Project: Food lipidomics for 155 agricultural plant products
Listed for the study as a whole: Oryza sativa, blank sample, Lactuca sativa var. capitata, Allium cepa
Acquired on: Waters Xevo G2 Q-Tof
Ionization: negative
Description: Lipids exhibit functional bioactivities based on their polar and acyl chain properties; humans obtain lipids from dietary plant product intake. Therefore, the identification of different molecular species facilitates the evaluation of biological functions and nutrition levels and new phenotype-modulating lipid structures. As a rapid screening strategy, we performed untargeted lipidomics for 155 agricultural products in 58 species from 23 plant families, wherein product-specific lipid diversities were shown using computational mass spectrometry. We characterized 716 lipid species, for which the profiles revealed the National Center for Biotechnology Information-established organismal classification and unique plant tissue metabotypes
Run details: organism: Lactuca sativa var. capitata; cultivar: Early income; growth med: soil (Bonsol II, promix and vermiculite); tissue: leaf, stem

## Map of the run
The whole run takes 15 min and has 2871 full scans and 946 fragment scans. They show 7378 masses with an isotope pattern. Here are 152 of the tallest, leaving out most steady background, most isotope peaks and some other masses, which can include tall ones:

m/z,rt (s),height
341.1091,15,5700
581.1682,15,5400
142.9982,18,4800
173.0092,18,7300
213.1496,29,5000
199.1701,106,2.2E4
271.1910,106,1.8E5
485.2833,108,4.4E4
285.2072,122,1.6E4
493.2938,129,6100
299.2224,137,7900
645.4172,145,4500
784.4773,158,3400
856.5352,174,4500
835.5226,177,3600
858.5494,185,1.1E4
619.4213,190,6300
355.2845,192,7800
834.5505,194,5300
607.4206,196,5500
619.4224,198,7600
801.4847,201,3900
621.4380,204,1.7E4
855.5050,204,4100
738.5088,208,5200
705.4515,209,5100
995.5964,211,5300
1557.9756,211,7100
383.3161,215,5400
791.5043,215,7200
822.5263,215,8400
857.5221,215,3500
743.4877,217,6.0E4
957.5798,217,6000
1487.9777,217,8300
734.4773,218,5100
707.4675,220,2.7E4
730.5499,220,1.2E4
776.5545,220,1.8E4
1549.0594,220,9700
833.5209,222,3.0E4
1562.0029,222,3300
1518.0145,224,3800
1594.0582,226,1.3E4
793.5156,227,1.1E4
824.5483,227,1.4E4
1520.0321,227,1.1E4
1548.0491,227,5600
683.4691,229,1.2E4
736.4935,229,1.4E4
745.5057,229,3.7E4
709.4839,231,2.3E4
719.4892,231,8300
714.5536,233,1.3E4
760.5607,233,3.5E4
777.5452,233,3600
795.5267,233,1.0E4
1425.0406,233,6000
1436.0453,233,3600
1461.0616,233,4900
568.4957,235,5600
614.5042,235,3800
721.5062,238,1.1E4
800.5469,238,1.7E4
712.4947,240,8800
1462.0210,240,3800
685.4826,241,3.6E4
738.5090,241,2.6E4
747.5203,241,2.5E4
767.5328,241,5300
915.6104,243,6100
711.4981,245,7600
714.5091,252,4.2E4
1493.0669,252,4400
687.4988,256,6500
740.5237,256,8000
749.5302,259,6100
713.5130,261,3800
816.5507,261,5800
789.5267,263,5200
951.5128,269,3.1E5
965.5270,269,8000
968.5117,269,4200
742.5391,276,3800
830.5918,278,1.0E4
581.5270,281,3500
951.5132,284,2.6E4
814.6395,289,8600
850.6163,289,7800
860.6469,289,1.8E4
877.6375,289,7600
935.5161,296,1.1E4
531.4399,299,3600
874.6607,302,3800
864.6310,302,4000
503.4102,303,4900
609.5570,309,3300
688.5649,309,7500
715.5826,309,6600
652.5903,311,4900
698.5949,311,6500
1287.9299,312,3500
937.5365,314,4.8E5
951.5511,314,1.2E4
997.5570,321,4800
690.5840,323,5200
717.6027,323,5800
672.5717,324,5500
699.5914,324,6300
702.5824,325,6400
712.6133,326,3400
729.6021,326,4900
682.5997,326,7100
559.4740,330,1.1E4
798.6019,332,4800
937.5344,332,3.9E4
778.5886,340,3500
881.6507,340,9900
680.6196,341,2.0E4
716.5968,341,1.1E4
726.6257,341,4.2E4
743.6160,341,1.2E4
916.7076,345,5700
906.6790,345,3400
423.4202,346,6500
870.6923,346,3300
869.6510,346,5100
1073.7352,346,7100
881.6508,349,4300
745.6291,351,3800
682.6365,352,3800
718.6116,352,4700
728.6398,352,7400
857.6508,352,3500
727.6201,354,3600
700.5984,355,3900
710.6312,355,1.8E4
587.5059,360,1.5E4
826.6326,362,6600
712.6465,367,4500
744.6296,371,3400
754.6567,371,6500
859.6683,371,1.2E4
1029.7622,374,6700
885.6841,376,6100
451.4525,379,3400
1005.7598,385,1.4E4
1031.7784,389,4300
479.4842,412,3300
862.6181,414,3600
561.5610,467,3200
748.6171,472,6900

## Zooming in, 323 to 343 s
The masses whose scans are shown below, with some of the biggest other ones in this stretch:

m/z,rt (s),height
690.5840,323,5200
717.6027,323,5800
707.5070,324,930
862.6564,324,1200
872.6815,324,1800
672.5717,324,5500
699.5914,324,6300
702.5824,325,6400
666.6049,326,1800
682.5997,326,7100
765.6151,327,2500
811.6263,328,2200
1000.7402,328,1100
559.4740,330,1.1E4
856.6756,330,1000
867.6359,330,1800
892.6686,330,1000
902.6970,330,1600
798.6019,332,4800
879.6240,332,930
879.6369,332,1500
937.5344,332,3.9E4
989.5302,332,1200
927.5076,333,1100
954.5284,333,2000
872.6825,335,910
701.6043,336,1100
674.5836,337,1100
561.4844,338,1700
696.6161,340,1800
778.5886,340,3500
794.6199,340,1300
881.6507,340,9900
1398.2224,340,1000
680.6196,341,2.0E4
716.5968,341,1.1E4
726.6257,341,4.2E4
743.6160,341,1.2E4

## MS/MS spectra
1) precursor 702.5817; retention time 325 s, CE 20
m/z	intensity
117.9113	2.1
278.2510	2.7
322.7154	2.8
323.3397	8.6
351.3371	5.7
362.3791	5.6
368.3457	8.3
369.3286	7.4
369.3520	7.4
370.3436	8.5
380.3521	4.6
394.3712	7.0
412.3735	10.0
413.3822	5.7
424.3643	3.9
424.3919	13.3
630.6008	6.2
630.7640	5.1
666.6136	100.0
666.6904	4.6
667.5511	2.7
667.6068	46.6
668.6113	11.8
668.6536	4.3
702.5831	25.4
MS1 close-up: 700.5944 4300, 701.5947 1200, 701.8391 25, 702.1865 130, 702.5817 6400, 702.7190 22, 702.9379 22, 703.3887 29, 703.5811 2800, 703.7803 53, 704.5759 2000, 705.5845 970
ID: Ion formula C41H81ClNO5-; adduct and structure open. Another ion of the same compound would help confirm this. Much of the strong signal is not assigned to this ion.

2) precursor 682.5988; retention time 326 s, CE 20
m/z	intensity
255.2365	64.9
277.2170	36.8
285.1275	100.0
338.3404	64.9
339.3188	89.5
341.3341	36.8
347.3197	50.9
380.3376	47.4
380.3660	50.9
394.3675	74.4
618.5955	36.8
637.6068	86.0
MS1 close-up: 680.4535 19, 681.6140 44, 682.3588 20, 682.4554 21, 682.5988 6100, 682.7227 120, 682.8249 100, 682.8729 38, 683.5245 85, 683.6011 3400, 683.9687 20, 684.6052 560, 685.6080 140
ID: Ion formula probably C41H80NO6-. A better scan would help confirm this.

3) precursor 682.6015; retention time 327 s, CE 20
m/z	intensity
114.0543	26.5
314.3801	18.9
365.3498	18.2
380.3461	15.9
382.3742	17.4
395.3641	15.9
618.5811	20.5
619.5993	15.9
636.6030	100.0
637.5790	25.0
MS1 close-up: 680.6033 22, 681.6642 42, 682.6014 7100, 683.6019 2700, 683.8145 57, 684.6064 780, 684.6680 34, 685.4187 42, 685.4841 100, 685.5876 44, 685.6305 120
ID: Ion formula probably C41H80NO6-.

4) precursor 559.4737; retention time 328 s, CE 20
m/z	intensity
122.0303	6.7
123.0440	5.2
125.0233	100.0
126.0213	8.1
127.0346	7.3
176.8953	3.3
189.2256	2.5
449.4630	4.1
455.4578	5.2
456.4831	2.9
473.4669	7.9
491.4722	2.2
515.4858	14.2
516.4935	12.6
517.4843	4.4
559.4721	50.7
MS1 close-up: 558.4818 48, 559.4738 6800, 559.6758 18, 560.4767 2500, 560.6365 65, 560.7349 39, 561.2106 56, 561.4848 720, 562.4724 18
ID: Likely formula C36H64O4 ([M-H]-, ion C36H63O4-). A better scan would help confirm this. Estimated probability 0.86.
Fragment ions:
123.0440 C7H7O2-
125.0233 C6H5O3-
515.4858 C35H63O2- (CO2 lost)
559.4721 C36H63O4- (precursor)
Candidates for C36H64O4 [M-H]-, with the chance of each:
CCCCCCCCCCCCCCCCCCCCCCCCCCCCCC(=O)c1c(O)cc(O)cc1O (in silico) (0.15)
not listed (0.85)

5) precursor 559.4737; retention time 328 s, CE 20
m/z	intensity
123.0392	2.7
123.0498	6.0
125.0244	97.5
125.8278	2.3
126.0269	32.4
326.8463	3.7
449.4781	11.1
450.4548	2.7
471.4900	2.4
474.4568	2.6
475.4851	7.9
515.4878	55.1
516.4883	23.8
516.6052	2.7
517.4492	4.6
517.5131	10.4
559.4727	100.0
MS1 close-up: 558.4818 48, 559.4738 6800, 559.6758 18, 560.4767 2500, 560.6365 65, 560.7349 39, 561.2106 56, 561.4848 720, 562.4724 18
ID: Likely formula C36H64O4 ([M-H]-, ion C36H63O4-). Estimated probability 0.92.
Fragment ions:
125.0244 C6H5O3-
475.4851 C33H63O- (C3O3 lost)
515.4878 C35H63O2- (CO2 lost)
559.4727 C36H63O4- (precursor)
Candidates for C36H64O4 [M-H]-, with the chance of each:
CCCCCCCCCCCCCCCCCCCCCCCCCCCCCC(=O)c1c(O)cc(O)cc1O (in silico) (0.12)
not listed (0.88)

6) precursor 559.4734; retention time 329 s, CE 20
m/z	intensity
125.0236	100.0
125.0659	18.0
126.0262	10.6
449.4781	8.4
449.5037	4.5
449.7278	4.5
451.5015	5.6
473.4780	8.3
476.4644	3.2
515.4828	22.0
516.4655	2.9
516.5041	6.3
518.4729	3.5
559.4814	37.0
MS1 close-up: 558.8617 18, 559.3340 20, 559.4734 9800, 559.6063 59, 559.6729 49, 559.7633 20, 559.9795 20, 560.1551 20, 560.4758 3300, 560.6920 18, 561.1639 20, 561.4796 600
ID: Likely formula C36H64O4 ([M-H]-, ion C36H63O4-). Estimated probability 0.91.
Fragment ions:
125.0236 C6H5O3-
473.4780 C33H61O- (C3H2O3 lost)
515.4828 C35H63O2- (CO2 lost)
Candidates for C36H64O4 [M-H]-, with the chance of each:
CCCCCCCCCCCCCCCCCCCCCCCCCCCCCC(=O)c1c(O)cc(O)cc1O (in silico) (0.12)
not listed (0.88)

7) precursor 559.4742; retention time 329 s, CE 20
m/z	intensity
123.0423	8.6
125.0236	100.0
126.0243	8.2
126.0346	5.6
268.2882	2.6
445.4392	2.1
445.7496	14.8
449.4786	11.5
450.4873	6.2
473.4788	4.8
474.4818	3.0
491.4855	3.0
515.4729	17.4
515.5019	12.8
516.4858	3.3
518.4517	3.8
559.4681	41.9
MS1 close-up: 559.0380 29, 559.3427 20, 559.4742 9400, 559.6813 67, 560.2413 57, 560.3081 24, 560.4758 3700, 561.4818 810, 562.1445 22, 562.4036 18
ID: Likely formula C36H64O4 ([M-H]-, ion C36H63O4-). Estimated probability 0.88.
Fragment ions:
125.0236 C6H5O3-
559.4681 C36H63O4- (precursor)
Candidates for C36H64O4 [M-H]-, with the chance of each:
CCCCCCCCCCCCCCCCCCCCCCCCCCCCCC(=O)c1c(O)cc(O)cc1O (in silico) (0.19)
not listed (0.81)

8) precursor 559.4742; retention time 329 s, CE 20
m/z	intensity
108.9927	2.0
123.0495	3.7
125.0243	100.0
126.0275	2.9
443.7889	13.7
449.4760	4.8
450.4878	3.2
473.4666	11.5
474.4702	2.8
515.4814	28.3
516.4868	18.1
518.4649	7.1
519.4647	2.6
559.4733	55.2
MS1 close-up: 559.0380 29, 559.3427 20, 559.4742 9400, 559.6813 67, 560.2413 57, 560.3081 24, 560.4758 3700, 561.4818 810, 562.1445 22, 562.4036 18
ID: Likely formula C36H64O4 ([M-H]-, ion C36H63O4-). Estimated probability 0.92.
Fragment ions:
125.0243 C6H5O3-
515.4814 C35H63O2- (CO2 lost)
559.4733 C36H63O4- (precursor)
Candidates for C36H64O4 [M-H]-, with the chance of each:
CCCCCCCCCCCCCCCCCCCCCCCCCCCCCC(=O)c1c(O)cc(O)cc1O (in silico) (0.12)
not listed (0.88)

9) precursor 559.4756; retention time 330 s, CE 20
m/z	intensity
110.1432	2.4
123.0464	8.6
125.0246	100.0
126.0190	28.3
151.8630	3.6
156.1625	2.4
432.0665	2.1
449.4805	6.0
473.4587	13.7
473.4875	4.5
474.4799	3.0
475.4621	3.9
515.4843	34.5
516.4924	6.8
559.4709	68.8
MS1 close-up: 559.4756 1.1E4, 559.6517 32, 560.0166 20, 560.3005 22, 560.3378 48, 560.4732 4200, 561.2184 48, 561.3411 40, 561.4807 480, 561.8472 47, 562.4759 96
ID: Likely formula C36H64O4 ([M-H]-, ion C36H63O4-). A better scan would help confirm this. Estimated probability 0.86.
Fragment ions:
123.0464 C7H7O2-
125.0246 C6H5O3-
515.4843 C35H63O2- (CO2 lost)
559.4709 C36H63O4- (precursor)
Candidates for C36H64O4 [M-H]-, with the chance of each:
CCCCCCCCCCCCCCCCCCCCCCCCCCCCCC(=O)c1c(O)cc(O)cc1O (in silico) (0.15)
not listed (0.85)

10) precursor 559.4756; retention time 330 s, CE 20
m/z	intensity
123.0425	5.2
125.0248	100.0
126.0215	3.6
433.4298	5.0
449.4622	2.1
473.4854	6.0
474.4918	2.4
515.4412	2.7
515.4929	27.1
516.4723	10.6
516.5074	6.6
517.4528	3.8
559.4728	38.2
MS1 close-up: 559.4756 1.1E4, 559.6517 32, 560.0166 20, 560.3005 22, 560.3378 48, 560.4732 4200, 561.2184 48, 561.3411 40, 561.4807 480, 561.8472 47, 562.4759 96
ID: Likely formula C36H64O4 ([M-H]-, ion C36H63O4-). A better scan would help confirm this. Estimated probability 0.87.
Fragment ions:
125.0248 C6H5O3-
559.4728 C36H63O4- (precursor)
Candidates for C36H64O4 [M-H]-, with the chance of each:
CCCCCCCCCCCCCCCCCCCCCCCCCCCCCC(=O)c1c(O)cc(O)cc1O (in silico) (0.15)
not listed (0.85)

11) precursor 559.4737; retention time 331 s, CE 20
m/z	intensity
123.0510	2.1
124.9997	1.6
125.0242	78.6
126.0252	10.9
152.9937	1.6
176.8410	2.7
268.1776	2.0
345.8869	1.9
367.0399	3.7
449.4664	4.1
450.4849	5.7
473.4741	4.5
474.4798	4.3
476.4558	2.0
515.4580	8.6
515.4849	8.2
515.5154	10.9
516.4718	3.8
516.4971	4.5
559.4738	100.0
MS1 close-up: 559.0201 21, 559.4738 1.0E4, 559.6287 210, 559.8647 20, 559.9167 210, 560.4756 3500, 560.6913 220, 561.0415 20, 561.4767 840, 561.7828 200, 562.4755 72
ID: Likely formula C36H64O4 ([M-H]-, ion C36H63O4-). Estimated probability 0.78.
Fragment ions:
125.0242 C6H5O3-
473.4741 C33H61O- (C3H2O3 lost)
515.4849 C35H63O2- (CO2 lost)
559.4738 C36H63O4- (precursor)
Candidates for C36H64O4 [M-H]-, with the chance of each:
CCCCCCCCCCCCCCCCCCCCCCCCCCCCCC(=O)c1c(O)cc(O)cc1O (in silico) (0.19)
not listed (0.81)

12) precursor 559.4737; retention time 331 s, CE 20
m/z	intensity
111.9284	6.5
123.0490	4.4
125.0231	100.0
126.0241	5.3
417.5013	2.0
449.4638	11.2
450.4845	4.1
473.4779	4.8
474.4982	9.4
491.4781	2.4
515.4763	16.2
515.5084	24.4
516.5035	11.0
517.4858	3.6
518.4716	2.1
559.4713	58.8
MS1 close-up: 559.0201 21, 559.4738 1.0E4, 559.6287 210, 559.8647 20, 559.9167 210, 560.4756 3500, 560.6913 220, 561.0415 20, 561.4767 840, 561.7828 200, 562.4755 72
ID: Likely formula C36H64O4 ([M-H]-, ion C36H63O4-). A better scan would help confirm this. Estimated probability 0.86.
Fragment ions:
125.0231 C6H5O3-
473.4779 C33H61O- (C3H2O3 lost)
559.4713 C36H63O4- (precursor)
Candidates for C36H64O4 [M-H]-, with the chance of each:
CCCCCCCCCCCCCCCCCCCCCCCCCCCCCC(=O)c1c(O)cc(O)cc1O (in silico) (0.15)
not listed (0.85)

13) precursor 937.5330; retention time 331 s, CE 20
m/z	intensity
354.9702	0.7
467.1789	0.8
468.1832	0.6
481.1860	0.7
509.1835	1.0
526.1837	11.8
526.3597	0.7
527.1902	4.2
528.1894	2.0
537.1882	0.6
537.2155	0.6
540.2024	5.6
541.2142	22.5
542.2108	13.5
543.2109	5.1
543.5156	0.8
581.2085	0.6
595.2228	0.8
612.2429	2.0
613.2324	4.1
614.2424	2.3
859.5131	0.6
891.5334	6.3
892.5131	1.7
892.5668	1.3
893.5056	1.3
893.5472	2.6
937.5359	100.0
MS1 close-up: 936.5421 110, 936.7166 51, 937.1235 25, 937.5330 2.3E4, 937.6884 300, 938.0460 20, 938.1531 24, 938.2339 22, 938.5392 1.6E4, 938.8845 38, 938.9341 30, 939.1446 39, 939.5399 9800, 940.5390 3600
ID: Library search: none. Formula: undetermined. Neutral losses: CO2 to 893.5472, CH2O2 to 891.5334.

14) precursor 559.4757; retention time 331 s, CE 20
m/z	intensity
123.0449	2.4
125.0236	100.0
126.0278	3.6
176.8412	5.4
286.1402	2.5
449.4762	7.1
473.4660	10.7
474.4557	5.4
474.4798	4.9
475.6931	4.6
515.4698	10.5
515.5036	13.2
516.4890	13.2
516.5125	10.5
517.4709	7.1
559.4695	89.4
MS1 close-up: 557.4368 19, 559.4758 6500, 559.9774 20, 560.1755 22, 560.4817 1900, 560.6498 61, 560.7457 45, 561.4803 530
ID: Likely formula C36H64O4 ([M-H]-, ion C36H63O4-). Estimated probability 0.90.
Fragment ions:
125.0236 C6H5O3-
559.4695 C36H63O4- (precursor)
Candidates for C36H64O4 [M-H]-, with the chance of each:
CCCCCCCCCCCCCCCCCCCCCCCCCCCCCC(=O)c1c(O)cc(O)cc1O (in silico) (0.18)
not listed (0.82)

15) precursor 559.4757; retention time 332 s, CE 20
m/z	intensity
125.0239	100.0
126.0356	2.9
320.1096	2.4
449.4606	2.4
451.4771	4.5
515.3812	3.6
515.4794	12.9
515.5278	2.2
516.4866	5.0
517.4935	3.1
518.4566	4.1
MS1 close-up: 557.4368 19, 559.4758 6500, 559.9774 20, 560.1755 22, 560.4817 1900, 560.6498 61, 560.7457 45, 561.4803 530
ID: Likely formula C36H64O4 ([M-H]-, ion C36H63O4-). A better scan would help confirm this. Estimated probability 0.86.
Fragment ions:
125.0239 C6H5O3-
515.4794 C35H63O2- (CO2 lost)
Candidates for C36H64O4 [M-H]-, with the chance of each:
CCCCCCCCCCCCCCCCCCCCCCCCCCCCCC(=O)c1c(O)cc(O)cc1O (in silico) (0.15)
not listed (0.85)

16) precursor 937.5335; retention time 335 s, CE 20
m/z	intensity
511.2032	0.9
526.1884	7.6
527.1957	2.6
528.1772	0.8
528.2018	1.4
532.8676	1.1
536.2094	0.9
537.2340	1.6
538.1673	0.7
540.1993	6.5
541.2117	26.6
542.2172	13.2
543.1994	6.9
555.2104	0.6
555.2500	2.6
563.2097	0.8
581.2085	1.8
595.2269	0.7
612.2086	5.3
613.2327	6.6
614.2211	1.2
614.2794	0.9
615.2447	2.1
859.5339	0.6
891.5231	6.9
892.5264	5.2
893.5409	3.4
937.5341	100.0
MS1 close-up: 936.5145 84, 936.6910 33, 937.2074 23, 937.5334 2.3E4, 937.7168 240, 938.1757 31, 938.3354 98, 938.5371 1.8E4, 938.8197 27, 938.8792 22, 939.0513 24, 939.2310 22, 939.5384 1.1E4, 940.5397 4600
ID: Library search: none. Formula: undetermined. Neutral losses: CO2 to 893.5409, CH2O2 to 891.5231.

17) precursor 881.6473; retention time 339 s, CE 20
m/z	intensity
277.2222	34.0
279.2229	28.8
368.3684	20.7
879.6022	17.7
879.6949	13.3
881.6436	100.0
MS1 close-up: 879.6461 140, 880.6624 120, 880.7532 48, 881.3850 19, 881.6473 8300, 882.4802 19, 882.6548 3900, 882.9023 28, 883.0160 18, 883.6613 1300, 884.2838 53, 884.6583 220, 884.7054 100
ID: Ion formula probably C54H89O9-. A better scan would help confirm this.

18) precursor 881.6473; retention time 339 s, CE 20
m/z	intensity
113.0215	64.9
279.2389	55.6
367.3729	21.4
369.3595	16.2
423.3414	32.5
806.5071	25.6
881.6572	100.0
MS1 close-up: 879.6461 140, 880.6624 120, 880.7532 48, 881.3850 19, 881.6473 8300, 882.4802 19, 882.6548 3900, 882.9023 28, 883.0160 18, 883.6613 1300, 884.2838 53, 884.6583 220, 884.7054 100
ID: Ion formula probably C54H89O9-. A better scan would help confirm this. Much of the strong signal is not assigned to this ion.

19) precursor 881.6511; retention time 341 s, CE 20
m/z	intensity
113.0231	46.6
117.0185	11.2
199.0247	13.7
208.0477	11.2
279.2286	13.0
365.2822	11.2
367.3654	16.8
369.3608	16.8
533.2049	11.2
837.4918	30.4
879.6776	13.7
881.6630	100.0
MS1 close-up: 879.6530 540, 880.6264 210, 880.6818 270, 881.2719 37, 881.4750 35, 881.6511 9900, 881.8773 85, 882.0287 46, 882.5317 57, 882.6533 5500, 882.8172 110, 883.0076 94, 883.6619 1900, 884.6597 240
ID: Ion formula probably C54H89O9-. A better scan would help confirm this.

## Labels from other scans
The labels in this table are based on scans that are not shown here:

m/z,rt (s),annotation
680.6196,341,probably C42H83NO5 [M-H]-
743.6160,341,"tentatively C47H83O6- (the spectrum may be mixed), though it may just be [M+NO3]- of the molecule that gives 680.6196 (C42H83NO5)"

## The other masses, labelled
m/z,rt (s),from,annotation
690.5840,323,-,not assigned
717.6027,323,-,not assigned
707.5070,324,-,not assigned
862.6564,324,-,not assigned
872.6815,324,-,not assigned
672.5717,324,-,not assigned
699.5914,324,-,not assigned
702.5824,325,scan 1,probably C41H81ClNO5- (the spectrum may be mixed)
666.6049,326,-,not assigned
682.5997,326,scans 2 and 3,tentatively C41H80NO6-
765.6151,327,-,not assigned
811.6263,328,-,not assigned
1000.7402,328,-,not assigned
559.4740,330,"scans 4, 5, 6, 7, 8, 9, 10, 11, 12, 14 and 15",probably C36H64O4 [M-H]-
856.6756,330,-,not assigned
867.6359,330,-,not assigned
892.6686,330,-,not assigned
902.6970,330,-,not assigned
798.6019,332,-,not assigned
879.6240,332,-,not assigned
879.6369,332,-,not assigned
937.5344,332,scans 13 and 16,not assigned
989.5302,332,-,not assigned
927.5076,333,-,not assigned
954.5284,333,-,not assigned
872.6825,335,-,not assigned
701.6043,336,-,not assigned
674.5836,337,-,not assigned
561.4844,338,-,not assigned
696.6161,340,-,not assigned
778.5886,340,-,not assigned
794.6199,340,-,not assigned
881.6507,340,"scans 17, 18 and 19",tentatively C54H89O9-
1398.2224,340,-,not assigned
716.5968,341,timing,probably [M+Cl]- of the molecule that gives 680.6196 (C42H83NO5)
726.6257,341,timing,probably [M+HCOO]- of the molecule that gives 680.6196 (C42H83NO5)

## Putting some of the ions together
- At 341 s, 3 masses probably come from one molecule, C42H83NO5: 680.6196 [M-H]-, 726.6257 [M+HCOO]- and 716.5968 [M+Cl]-.